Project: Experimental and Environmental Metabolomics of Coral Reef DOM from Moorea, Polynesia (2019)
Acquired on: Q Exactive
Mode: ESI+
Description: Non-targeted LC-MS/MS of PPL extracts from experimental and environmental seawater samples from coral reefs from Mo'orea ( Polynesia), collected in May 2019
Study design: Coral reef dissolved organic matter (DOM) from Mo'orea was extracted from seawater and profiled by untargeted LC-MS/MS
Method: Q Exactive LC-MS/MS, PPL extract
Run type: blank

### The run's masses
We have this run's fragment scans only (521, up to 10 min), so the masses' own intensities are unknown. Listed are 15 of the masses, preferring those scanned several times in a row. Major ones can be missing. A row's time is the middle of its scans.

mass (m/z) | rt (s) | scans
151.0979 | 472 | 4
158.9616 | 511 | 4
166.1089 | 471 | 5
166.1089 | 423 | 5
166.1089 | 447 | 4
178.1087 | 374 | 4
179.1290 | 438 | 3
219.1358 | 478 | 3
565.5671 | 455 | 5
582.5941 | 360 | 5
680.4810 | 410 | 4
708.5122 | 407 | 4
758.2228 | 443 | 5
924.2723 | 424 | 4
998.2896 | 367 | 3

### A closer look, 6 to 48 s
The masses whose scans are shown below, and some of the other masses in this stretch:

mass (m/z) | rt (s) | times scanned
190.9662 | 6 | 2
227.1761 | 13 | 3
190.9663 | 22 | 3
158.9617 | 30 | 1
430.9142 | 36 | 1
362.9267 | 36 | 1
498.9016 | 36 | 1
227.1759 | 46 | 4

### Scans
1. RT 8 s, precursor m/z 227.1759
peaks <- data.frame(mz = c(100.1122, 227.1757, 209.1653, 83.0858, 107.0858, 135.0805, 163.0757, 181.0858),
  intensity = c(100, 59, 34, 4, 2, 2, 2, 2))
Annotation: Composition C12H23N2O2+; not identified further.
Peaks:
227.1757 precursor
209.1653 C12H21N2O+ loss of H2O
100.1122 C6H14N+
83.0858 C6H11+

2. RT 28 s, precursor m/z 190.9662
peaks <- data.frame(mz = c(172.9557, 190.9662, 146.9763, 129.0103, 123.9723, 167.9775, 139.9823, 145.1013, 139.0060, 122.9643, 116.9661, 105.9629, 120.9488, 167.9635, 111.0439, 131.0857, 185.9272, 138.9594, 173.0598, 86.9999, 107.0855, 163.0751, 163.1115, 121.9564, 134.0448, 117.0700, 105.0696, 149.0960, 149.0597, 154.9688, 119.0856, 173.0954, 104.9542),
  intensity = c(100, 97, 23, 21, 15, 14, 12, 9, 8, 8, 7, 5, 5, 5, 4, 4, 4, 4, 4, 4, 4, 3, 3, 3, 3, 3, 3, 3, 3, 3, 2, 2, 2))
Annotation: C7H5Cl2O2+; most likely C7H4Cl2O2 as [M+H]+. No structure assigned.
Ranked candidates for C7H4Cl2O2 [M+H]+:
2,4-Dichlorobenzoic acid, O=C(O)c1ccc(Cl)cc1Cl 26%
2,6-dichlorobenzoic acid, O=C(O)c1c(Cl)cccc1Cl 11%
2,5-dichlorobenzoic acid, O=C(O)c1cc(Cl)ccc1Cl 7%
3,4-dichlorobenzoic acid, O=C(O)c1ccc(Cl)c(Cl)c1 6%
2,3-dichlorobenzoic acid, O=C(O)c1cccc(Cl)c1Cl 4%
other 46%
Peaks:
190.9662 precursor
172.9557 C7H3Cl2O+ loss of H2O
146.9763 C6H5Cl2+ loss of CO2

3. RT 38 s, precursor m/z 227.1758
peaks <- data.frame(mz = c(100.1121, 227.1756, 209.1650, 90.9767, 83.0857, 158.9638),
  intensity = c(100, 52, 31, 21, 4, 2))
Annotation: Composition C12H23N2O2+; not identified further.
Peaks:
227.1756 precursor
209.1650 C12H21N2O+ loss of H2O
100.1121 C6H14N+

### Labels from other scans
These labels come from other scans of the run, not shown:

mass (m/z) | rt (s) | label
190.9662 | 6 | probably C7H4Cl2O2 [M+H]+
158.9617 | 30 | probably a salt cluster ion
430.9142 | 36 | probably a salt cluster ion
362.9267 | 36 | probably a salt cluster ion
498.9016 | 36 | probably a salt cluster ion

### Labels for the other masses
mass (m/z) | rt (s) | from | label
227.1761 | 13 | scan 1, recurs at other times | C12H23N2O2+ (perhaps background, or a peak's tail)
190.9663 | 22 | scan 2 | probably C7H4Cl2O2 [M+H]+
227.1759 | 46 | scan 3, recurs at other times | C12H23N2O2+ (perhaps background, or a peak's tail)